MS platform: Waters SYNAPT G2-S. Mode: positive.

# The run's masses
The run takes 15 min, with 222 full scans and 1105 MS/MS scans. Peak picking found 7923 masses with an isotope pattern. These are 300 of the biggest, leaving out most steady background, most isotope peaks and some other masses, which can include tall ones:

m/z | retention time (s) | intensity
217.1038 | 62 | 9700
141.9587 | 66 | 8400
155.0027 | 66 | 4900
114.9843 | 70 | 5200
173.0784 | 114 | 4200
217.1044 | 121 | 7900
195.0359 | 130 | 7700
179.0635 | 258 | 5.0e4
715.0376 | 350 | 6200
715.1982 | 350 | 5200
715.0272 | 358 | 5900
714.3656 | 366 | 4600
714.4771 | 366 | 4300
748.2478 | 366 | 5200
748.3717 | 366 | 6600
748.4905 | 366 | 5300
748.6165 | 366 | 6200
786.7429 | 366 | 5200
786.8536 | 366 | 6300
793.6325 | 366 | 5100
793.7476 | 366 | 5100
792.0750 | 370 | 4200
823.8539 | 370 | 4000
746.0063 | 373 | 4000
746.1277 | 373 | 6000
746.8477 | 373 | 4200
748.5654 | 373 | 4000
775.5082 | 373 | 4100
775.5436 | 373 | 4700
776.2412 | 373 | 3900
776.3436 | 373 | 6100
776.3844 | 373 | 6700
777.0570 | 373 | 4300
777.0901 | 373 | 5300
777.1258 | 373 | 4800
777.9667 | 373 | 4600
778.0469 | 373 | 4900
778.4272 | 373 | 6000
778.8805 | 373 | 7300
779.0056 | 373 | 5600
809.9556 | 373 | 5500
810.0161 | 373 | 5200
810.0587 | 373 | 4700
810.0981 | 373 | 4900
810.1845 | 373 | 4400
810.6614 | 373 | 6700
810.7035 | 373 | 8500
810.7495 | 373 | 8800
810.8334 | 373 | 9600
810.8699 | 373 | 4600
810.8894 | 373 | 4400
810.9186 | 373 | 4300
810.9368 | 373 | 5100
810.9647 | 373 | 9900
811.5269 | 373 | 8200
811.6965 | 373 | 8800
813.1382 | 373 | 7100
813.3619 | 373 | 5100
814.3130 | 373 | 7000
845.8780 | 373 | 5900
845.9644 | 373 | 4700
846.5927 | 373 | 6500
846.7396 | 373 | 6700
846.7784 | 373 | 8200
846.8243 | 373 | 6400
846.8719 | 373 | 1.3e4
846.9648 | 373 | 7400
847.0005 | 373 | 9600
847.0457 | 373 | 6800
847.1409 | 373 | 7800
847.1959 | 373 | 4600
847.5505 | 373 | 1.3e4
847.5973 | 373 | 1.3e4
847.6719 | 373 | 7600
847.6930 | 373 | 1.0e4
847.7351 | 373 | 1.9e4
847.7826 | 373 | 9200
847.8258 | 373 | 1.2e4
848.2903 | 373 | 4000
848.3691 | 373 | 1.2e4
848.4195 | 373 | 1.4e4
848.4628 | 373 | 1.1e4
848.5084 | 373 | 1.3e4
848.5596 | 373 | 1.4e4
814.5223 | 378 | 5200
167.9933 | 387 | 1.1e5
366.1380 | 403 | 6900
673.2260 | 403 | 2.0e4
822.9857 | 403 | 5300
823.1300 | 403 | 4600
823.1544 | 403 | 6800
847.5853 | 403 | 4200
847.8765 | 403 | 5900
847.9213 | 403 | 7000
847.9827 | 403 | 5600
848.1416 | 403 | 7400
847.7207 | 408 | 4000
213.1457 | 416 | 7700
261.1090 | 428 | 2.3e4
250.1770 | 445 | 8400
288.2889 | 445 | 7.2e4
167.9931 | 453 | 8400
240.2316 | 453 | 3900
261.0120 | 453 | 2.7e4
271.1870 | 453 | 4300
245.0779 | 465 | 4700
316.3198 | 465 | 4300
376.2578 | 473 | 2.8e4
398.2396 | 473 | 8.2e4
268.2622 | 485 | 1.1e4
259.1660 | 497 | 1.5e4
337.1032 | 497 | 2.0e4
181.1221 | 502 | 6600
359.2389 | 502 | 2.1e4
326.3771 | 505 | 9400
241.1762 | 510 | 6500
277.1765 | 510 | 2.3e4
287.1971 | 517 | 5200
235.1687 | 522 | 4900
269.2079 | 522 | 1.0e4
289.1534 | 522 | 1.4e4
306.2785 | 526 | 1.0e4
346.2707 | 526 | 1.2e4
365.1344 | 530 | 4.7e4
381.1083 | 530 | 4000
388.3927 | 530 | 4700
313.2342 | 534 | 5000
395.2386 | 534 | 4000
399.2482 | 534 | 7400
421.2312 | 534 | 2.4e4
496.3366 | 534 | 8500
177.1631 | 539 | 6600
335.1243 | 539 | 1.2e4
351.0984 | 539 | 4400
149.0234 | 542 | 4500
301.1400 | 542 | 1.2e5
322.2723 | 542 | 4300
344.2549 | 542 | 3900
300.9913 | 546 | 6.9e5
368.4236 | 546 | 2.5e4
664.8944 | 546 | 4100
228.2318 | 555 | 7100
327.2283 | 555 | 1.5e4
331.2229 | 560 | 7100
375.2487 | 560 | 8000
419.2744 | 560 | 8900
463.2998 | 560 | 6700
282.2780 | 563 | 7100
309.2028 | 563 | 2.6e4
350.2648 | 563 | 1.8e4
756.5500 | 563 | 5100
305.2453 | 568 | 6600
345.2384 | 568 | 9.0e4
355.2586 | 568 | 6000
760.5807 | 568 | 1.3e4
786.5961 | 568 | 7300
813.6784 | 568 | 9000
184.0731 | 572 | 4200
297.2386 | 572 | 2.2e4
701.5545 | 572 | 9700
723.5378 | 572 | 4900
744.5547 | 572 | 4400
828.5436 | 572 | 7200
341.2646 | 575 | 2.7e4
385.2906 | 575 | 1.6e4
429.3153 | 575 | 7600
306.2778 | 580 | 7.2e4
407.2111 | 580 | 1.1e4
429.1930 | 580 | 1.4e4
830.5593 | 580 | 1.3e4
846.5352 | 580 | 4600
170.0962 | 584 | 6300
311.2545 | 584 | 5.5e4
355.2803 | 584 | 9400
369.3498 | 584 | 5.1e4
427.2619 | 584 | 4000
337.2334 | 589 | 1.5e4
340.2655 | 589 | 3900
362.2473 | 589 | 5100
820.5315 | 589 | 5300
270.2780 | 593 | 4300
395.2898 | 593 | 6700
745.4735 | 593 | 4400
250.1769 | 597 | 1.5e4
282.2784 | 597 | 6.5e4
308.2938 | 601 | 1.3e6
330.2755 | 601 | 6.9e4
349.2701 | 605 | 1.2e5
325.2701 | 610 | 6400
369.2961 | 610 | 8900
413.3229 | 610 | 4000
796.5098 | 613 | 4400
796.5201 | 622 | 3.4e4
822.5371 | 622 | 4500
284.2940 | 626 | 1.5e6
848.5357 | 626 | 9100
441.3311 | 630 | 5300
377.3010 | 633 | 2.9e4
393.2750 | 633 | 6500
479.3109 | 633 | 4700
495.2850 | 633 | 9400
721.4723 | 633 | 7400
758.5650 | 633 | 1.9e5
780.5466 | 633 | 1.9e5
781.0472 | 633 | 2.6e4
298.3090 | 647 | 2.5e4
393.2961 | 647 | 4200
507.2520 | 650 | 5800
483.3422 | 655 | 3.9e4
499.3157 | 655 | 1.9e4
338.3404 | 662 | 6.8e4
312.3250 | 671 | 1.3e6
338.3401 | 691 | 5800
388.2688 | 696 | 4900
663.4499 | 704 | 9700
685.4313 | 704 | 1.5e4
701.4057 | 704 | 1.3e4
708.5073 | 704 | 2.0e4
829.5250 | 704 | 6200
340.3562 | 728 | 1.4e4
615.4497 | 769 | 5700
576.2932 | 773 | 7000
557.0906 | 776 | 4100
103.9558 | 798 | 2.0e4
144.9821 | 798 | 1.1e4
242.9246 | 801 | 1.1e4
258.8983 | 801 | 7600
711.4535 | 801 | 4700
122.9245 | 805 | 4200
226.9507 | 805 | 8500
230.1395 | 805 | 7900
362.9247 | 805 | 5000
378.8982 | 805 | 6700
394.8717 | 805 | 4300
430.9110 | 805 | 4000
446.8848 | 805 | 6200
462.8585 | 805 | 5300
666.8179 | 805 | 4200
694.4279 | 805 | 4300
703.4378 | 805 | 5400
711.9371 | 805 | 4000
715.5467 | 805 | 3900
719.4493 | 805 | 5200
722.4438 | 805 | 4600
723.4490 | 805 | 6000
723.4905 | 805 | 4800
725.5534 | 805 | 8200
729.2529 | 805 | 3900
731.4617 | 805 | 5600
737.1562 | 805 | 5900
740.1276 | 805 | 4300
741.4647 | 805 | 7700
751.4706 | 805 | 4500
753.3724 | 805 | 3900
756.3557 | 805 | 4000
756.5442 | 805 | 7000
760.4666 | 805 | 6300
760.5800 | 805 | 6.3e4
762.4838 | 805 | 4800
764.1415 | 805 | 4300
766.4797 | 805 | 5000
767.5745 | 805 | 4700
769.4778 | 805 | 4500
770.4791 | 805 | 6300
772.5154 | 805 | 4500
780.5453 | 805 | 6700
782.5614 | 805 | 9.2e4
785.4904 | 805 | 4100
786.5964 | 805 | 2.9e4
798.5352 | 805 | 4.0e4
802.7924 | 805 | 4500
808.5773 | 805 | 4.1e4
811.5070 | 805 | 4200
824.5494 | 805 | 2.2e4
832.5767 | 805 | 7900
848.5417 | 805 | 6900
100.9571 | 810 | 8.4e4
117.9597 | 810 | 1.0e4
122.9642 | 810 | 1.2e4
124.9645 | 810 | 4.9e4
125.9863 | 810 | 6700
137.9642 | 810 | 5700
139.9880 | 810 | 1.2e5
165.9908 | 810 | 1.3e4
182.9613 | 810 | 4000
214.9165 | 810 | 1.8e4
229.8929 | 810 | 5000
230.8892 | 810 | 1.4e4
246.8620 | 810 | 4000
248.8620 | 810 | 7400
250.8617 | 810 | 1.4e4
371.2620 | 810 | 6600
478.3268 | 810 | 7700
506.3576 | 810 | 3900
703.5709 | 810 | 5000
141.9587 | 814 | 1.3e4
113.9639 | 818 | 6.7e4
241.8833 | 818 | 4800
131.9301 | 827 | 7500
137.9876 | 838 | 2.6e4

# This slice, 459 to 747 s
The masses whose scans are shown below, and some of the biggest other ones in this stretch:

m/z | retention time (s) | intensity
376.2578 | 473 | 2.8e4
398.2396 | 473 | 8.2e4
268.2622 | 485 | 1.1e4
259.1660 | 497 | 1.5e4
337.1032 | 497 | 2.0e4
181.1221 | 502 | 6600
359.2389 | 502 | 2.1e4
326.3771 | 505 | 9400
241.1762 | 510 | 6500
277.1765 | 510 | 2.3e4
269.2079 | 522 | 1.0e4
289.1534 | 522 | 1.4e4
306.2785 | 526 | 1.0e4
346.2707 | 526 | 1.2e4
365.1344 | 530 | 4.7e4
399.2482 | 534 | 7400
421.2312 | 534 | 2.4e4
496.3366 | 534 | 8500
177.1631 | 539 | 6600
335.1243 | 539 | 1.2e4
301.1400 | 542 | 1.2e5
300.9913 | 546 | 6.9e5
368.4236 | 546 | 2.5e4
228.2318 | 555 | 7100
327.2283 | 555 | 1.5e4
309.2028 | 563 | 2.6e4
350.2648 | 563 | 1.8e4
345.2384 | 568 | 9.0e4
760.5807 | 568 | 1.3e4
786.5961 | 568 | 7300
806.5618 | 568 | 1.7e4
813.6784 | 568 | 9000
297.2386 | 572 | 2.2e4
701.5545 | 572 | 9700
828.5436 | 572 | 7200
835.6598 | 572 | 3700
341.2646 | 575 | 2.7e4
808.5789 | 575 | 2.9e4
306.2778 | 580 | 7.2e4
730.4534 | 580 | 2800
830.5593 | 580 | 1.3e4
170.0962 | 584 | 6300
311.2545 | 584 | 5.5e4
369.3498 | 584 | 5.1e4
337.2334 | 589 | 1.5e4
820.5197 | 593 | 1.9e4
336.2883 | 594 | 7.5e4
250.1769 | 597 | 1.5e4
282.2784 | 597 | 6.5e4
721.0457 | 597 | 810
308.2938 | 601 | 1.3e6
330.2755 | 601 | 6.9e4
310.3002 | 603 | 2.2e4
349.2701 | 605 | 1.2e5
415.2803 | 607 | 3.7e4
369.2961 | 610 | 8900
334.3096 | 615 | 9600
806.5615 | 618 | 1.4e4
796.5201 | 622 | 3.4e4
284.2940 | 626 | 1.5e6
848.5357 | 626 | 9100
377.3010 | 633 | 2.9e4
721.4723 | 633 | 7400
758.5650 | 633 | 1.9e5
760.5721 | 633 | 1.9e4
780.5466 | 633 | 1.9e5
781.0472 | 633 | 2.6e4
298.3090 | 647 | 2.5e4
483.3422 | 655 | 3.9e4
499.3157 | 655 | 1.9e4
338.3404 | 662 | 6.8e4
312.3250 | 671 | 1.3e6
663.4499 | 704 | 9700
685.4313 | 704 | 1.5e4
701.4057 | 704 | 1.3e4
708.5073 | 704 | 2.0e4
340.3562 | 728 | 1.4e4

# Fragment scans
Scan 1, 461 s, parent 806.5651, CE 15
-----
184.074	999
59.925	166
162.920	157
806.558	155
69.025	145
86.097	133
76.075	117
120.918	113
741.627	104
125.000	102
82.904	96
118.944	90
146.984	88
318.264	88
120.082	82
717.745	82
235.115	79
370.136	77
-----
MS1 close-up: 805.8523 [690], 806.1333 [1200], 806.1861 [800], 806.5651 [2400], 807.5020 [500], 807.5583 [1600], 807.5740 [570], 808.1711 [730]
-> Likely the lipid PC 38:6 (C46H80NO8P, [M+H]+). (p = 0.75) The spectrum may be mixed.

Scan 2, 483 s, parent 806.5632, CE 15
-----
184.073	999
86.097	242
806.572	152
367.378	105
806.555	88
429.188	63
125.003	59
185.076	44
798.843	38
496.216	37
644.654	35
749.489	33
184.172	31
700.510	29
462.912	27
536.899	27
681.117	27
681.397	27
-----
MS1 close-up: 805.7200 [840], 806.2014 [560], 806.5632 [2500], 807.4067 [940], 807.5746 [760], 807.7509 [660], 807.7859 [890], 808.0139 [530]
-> Likely the lipid PC 38:6 (C46H80NO8P, [M+H]+). (p = 0.75) The spectrum may be mixed.

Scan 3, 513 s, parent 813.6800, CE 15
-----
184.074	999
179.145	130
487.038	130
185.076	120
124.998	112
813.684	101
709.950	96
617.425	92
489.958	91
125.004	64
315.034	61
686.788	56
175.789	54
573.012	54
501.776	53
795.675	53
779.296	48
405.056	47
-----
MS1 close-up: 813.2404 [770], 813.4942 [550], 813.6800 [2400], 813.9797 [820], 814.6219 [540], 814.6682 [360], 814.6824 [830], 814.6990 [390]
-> C47H94N2O6P+; most likely C47H93N2O6P as [M+H]+. No structure assigned. (p = 0.75) Class: Sphingolipids. The spectrum may be mixed.

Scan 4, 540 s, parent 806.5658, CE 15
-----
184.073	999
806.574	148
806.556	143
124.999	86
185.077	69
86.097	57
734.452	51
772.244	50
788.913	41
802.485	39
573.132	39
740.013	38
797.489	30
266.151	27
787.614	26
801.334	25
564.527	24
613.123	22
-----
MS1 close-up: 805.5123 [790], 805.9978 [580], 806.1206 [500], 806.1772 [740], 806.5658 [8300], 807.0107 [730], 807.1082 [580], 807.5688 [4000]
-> Likely the lipid PC 38:6 (C46H80NO8P, [M+H]+). (p = 0.75) The spectrum may be mixed.

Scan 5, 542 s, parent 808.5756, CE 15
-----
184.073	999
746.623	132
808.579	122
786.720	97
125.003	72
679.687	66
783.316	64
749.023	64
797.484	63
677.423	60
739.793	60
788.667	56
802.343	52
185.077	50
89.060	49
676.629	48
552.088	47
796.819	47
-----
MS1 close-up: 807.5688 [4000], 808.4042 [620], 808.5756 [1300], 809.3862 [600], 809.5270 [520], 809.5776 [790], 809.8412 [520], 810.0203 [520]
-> Tentatively the lipid PC 38:6 (C46H80NO8P, [M+H]+). The selected precursor is its M+2 isotope peak. (p = 0.60) The spectrum may be mixed.

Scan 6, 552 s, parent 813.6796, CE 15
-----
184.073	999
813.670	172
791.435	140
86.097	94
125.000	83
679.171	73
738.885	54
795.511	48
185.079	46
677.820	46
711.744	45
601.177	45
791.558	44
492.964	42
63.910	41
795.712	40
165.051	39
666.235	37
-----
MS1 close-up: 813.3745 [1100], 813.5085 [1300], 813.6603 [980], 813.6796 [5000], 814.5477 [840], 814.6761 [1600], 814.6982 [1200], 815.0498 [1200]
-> C47H94N2O6P+; most likely C47H93N2O6P as [M+H]+. No structure assigned. (p = 0.75) Class: Sphingolipids. The spectrum may be mixed.

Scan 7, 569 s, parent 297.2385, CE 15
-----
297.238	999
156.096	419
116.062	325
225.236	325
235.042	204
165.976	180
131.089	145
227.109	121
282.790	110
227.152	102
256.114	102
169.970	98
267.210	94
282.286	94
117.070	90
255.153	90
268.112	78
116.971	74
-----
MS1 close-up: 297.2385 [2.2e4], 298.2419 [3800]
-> No annotation.

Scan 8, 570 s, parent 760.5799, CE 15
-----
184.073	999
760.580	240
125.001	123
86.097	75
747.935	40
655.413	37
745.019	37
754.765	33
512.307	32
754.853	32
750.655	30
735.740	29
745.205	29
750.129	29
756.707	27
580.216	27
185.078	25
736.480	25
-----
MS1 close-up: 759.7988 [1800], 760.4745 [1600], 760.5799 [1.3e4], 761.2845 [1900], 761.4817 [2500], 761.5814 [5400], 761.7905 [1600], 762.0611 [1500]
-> C42H83NO8P+; most likely C42H82NO8P as [M+H]+. No structure assigned. (p = 0.87) Class: Glycerophospholipids. This scan alone may not settle the call. The spectrum may be mixed.

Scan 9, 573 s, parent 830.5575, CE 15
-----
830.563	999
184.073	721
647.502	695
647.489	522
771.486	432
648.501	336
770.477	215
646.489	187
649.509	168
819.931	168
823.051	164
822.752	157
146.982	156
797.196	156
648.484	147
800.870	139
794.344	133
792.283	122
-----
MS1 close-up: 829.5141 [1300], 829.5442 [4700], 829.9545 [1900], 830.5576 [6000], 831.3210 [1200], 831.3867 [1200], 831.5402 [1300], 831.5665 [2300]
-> Precursor loses C3H9N to 771.486. Tentative composition C46H82NNaO8P+. This scan alone may not settle the call. The spectrum may be mixed.

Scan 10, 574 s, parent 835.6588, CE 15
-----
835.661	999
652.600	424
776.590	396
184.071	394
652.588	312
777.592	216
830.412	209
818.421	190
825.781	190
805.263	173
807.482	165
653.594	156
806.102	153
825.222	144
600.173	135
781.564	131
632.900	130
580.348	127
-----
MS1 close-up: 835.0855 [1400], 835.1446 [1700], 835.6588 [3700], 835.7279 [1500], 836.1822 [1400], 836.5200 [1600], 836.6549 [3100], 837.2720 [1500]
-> This mass peaks at the same time as that of scan 3, and together they fit one molecule, C47H93N2O6P, as [M+H]+ there and [M+Na]+ here. Without that clue: Precursor loses C3H9N to 776.590. The spectrum may be mixed.

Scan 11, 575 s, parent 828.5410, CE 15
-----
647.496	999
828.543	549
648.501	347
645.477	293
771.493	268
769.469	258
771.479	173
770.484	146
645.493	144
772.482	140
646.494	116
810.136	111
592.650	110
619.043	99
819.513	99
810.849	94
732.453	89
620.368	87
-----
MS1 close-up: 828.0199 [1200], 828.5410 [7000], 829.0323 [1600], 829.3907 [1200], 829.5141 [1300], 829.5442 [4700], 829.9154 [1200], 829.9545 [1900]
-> This mass peaks at the same time as that of scan 1, and the two masses fit one molecule, C46H80NO8P, as [M+H]+ there and [M+Na]+ here. Without that clue: No annotation. The spectrum may be mixed.

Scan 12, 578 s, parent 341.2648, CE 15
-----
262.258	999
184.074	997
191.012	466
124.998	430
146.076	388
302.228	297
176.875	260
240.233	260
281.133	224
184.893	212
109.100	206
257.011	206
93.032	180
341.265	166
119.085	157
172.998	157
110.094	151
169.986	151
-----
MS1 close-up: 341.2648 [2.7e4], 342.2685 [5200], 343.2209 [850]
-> Unknown.

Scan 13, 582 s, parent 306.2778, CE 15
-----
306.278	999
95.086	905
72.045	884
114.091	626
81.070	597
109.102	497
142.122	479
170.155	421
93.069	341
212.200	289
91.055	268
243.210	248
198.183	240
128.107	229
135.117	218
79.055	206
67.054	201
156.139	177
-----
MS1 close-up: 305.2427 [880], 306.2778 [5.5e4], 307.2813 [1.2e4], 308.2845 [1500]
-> Tentatively the lipid FA 18:3 amide of dimethylamine (C20H35NO, [M+H]+). (p = 0.56)

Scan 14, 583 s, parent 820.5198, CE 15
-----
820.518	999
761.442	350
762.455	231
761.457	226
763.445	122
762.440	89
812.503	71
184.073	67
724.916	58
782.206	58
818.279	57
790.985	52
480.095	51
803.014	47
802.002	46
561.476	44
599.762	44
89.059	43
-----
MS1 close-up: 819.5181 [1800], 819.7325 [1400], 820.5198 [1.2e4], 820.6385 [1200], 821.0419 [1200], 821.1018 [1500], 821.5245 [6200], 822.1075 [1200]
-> Tentative composition C42H81KNNaO8P+. Another ion of the same compound would help confirm this. The spectrum may be mixed.

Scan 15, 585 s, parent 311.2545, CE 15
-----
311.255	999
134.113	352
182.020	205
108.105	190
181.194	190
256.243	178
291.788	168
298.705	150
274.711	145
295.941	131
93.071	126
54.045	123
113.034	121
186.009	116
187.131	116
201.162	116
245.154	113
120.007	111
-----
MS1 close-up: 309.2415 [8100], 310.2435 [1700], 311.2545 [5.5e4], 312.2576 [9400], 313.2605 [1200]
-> Unknown.

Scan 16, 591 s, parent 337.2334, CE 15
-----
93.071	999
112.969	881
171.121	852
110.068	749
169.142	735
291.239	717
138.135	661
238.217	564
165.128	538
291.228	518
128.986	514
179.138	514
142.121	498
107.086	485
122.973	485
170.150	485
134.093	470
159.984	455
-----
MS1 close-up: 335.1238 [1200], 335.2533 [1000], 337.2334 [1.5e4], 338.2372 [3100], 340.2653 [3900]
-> Precursor loses CH2O2 to 291.228. Ion formula C18H34NaO4+; adduct and structure open. Another ion of the same compound would help confirm this. Much of the strong signal is not assigned to this ion.

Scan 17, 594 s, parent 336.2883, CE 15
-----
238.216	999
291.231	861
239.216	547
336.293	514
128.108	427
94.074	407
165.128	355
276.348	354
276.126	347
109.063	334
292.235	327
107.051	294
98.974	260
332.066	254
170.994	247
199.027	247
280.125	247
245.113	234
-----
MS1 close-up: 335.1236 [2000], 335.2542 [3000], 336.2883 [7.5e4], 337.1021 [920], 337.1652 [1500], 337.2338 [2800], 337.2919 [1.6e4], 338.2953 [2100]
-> Precursor loses C2H7N to 291.231. Tentative composition C21H38NO2+. Much of the strong signal is not assigned to this ion.

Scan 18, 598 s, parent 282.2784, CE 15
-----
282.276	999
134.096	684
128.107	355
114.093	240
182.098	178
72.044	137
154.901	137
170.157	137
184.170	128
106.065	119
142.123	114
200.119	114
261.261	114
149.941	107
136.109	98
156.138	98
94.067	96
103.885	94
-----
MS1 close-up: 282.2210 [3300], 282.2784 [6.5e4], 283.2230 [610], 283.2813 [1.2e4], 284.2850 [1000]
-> No annotation.

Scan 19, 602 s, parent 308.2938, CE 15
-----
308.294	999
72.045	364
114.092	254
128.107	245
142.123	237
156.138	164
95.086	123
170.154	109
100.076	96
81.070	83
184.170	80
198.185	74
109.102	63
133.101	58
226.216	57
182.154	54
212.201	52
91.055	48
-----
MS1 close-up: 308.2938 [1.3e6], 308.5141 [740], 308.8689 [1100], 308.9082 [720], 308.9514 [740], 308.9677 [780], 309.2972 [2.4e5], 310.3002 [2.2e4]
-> Tentatively the lipid FA 18:2 amide of dimethylamine (C20H37NO, [M+H]+). (p = 0.59)

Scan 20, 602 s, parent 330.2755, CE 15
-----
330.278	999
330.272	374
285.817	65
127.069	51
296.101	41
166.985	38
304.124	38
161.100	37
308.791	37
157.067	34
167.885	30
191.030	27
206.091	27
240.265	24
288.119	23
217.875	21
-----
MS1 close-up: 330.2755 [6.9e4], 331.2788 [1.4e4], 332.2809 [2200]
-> Appears at about the same time as scan 19, and together they fit one molecule, C20H37NO, as [M+H]+ there and [M+Na]+ here. So this ion is probably C20H37NNaO+.

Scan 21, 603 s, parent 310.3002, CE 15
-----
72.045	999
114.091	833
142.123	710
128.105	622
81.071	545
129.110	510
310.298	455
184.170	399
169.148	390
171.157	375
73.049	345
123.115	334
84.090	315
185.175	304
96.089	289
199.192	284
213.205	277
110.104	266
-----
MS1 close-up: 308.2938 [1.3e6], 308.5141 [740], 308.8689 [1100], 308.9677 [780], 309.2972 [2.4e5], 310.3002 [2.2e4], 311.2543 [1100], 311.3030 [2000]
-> Unknown.

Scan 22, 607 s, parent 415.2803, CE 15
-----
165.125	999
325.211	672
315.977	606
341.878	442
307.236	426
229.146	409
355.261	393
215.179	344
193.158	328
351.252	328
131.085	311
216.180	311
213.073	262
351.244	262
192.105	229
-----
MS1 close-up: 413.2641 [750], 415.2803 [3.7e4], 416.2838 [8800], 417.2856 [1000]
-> Precursor loses C2H4O2 to 355.261. Tentative composition C24H40NaO4+. This scan alone may not settle the call.

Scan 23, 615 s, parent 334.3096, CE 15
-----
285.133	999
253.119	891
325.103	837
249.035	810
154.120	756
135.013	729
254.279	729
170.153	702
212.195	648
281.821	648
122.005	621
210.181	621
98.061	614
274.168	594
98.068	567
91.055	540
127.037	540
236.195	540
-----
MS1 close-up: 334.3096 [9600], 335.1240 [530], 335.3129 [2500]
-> Ion formula C22H40NO+; adduct and structure open. This scan alone may not settle the call. Much of the strong signal is not assigned to this ion.

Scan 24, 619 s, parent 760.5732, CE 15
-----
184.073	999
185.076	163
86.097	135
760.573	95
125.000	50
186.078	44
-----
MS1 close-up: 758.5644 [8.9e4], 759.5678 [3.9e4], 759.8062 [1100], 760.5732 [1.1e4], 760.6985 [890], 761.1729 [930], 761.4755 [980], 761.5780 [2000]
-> Likely the lipid PC 34:2 (C42H80NO8P, [M+H]+). The selected precursor is its M+2 isotope peak. (p = 0.89) The spectrum may be mixed.

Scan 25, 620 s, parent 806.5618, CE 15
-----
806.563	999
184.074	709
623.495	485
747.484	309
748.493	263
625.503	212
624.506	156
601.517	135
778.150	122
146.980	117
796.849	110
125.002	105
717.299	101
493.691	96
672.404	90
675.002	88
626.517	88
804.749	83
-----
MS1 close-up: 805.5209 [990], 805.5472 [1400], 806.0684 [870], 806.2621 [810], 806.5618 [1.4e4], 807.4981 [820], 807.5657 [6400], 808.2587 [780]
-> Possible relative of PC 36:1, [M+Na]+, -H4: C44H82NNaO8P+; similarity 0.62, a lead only. The spectrum may be mixed.

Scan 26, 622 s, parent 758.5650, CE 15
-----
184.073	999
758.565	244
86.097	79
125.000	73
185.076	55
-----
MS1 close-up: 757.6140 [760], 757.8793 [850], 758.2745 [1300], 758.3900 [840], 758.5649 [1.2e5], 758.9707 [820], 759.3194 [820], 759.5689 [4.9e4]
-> Lipid PC 34:2 (C42H80NO8P, [M+H]+); chains and positions are not fixed. (p = 0.99)

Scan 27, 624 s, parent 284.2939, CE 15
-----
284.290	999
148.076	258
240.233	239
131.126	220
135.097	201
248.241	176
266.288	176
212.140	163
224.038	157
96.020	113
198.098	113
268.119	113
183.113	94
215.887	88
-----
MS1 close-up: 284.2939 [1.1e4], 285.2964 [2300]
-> Ion formula C18H38NO+; adduct and structure open.

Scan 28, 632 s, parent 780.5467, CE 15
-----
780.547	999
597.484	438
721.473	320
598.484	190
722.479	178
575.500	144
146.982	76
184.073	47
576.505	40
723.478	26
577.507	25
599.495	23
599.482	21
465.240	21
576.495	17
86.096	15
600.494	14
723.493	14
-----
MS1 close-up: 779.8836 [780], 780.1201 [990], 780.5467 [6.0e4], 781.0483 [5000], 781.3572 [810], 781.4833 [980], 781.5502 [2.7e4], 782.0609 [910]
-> Appears at about the same time as scan 26, and together they fit one molecule, C42H80NO8P, as [M+H]+ there and [M+Na]+ here. Precursor loses C3H9N to 721.473. Tentatively the lipid PC 34:2 (C42H80NO8P, [M+Na]+). (p = 0.59)

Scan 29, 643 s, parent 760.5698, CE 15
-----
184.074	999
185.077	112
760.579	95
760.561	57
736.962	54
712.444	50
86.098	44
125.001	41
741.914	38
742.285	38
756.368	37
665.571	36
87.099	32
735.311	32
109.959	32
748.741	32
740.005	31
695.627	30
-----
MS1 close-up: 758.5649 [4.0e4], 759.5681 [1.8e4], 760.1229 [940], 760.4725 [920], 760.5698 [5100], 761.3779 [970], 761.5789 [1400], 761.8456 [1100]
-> Tentatively the lipid PC 34:2 (C42H80NO8P, [M+H]+). The selected precursor is its M+2 isotope peak. (p = 0.53) The spectrum may be mixed.

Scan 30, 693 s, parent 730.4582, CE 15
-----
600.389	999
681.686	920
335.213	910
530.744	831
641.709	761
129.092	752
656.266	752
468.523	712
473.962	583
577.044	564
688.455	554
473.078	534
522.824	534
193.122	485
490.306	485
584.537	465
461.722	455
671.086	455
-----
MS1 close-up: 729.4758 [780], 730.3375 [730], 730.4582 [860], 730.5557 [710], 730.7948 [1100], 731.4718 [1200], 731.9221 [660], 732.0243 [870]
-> Precursor loses C2H2O to 688.455. The spectrum may be mixed.

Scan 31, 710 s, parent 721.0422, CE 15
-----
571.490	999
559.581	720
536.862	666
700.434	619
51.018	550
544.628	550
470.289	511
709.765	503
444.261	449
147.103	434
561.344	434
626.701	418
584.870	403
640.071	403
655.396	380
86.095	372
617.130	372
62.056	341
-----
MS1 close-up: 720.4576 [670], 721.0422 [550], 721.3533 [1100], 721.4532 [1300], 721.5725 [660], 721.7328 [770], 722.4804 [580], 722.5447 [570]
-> No confident match or formula. The spectrum may be mixed.

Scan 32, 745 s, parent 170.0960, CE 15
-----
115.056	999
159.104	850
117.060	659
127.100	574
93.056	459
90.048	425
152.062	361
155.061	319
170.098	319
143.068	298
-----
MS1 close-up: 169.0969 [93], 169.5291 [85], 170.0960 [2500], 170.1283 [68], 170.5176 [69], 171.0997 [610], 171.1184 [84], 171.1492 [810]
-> Ion formula C12H12N+; adduct and structure open. This scan alone may not settle the call. Much of the strong signal is not assigned to this ion.

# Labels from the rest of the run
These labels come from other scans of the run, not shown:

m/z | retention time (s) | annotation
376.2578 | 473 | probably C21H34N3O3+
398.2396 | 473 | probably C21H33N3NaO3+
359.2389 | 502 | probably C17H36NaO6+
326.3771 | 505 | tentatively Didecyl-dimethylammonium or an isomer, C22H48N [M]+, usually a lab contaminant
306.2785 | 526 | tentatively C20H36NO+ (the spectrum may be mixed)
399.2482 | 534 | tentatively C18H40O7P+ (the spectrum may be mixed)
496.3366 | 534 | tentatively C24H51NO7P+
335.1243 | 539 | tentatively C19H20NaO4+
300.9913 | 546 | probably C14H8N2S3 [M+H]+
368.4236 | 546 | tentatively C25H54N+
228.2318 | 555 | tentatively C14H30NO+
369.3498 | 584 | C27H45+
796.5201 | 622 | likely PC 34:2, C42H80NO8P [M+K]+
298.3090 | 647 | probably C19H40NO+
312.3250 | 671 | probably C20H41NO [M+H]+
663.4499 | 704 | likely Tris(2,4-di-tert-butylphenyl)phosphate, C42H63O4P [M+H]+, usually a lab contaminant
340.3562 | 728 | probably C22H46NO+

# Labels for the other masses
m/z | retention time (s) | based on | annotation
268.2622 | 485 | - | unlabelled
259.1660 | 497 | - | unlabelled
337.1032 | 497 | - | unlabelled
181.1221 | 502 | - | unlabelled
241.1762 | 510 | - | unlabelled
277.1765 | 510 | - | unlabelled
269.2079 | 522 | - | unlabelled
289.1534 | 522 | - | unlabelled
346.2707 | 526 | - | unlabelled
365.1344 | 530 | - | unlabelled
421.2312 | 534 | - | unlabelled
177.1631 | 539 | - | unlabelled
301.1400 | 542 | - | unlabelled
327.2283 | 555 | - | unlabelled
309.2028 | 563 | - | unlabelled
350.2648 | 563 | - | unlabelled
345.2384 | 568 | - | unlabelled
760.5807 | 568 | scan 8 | probably C42H82NO8P [M+H]+ (the spectrum may be mixed)
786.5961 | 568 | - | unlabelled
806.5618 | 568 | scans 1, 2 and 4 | likely PC 38:6, C46H80NO8P [M+H]+ (the spectrum may be mixed)
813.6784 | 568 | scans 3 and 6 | probably C47H93N2O6P [M+H]+ (the spectrum may be mixed)
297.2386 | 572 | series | likely an ethoxylated polymer, in a series with steps of C2H4O
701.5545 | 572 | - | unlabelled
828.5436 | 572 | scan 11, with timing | probably [M+Na]+ of the molecule that gives 806.5618 (likely PC 38:6)
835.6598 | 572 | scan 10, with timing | probably [M+Na]+ of the molecule that gives 813.6784 (C47H93N2O6P)
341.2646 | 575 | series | likely an ethoxylated polymer, in a series with steps of C2H4O
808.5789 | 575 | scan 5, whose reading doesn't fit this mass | unlabelled
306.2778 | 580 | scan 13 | tentatively FA 18:3 amide of dimethylamine, C20H35NO [M+H]+
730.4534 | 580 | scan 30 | unlabelled
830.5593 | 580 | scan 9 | tentatively C46H82NNaO8P+ (the spectrum may be mixed)
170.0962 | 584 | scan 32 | probably C12H12N+ (the spectrum may be mixed)
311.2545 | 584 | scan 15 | unlabelled
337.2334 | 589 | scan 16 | probably C18H34NaO4+ (the spectrum may be mixed)
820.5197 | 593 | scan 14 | tentatively C42H81KNNaO8P+ (the spectrum may be mixed)
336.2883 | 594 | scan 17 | tentatively C21H38NO2+ (the spectrum may be mixed)
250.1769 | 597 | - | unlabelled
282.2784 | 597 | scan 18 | unlabelled
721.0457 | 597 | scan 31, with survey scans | probably an isotope peak of 720.7125
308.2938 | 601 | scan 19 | tentatively FA 18:2 amide of dimethylamine, C20H37NO [M+H]+
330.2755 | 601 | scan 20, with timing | probably [M+Na]+ of the molecule that gives 308.2938 (tentatively FA 18:2 amide of dimethylamine)
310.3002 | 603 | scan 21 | unlabelled
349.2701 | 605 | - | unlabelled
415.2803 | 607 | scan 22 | tentatively C24H40NaO4+
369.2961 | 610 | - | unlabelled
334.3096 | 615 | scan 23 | probably C22H40NO+ (the spectrum may be mixed)
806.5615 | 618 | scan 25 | unlabelled
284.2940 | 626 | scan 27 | probably C18H38NO+
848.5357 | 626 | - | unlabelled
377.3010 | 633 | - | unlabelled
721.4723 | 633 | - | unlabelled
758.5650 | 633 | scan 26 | PC 34:2, C42H80NO8P [M+H]+
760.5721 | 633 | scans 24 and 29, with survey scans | probably an isotope peak of 758.5650
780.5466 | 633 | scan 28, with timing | probably [M+Na]+ of the molecule that gives 758.5650 (PC 34:2)
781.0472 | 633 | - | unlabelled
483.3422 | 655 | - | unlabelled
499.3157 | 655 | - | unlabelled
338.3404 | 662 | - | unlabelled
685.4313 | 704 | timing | probably [M+Na]+ of the molecule that gives 663.4499 (likely Tris(2,4-di-tert-butylphenyl)phosphate), usually a lab contaminant
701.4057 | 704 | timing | probably [M+K]+ of the molecule that gives 663.4499 (likely Tris(2,4-di-tert-butylphenyl)phosphate), usually a lab contaminant
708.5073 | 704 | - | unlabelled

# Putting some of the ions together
- At 568 s, 2 masses probably come from one molecule, likely PC 38:6 (C46H80NO8P): 806.5618 [M+H]+ and 828.5436 [M+Na]+.
- At 568 s, 2 masses probably come from one molecule, C47H93N2O6P: 813.6784 [M+H]+ and 835.6598 [M+Na]+.
- At 601 s, 2 masses probably come from one molecule, tentatively FA 18:2 amide of dimethylamine (C20H37NO): 308.2938 [M+H]+ and 330.2755 [M+Na]+.
- At 633 s, 2 masses probably come from one molecule, PC 34:2 (C42H80NO8P): 758.5650 [M+H]+ and 780.5466 [M+Na]+.
- At 704 s, 3 masses probably come from one molecule, likely Tris(2,4-di-tert-butylphenyl)phosphate (C42H63O4P), usually a lab contaminant: 663.4499 [M+H]+, 685.4313 [M+Na]+ and 701.4057 [M+K]+.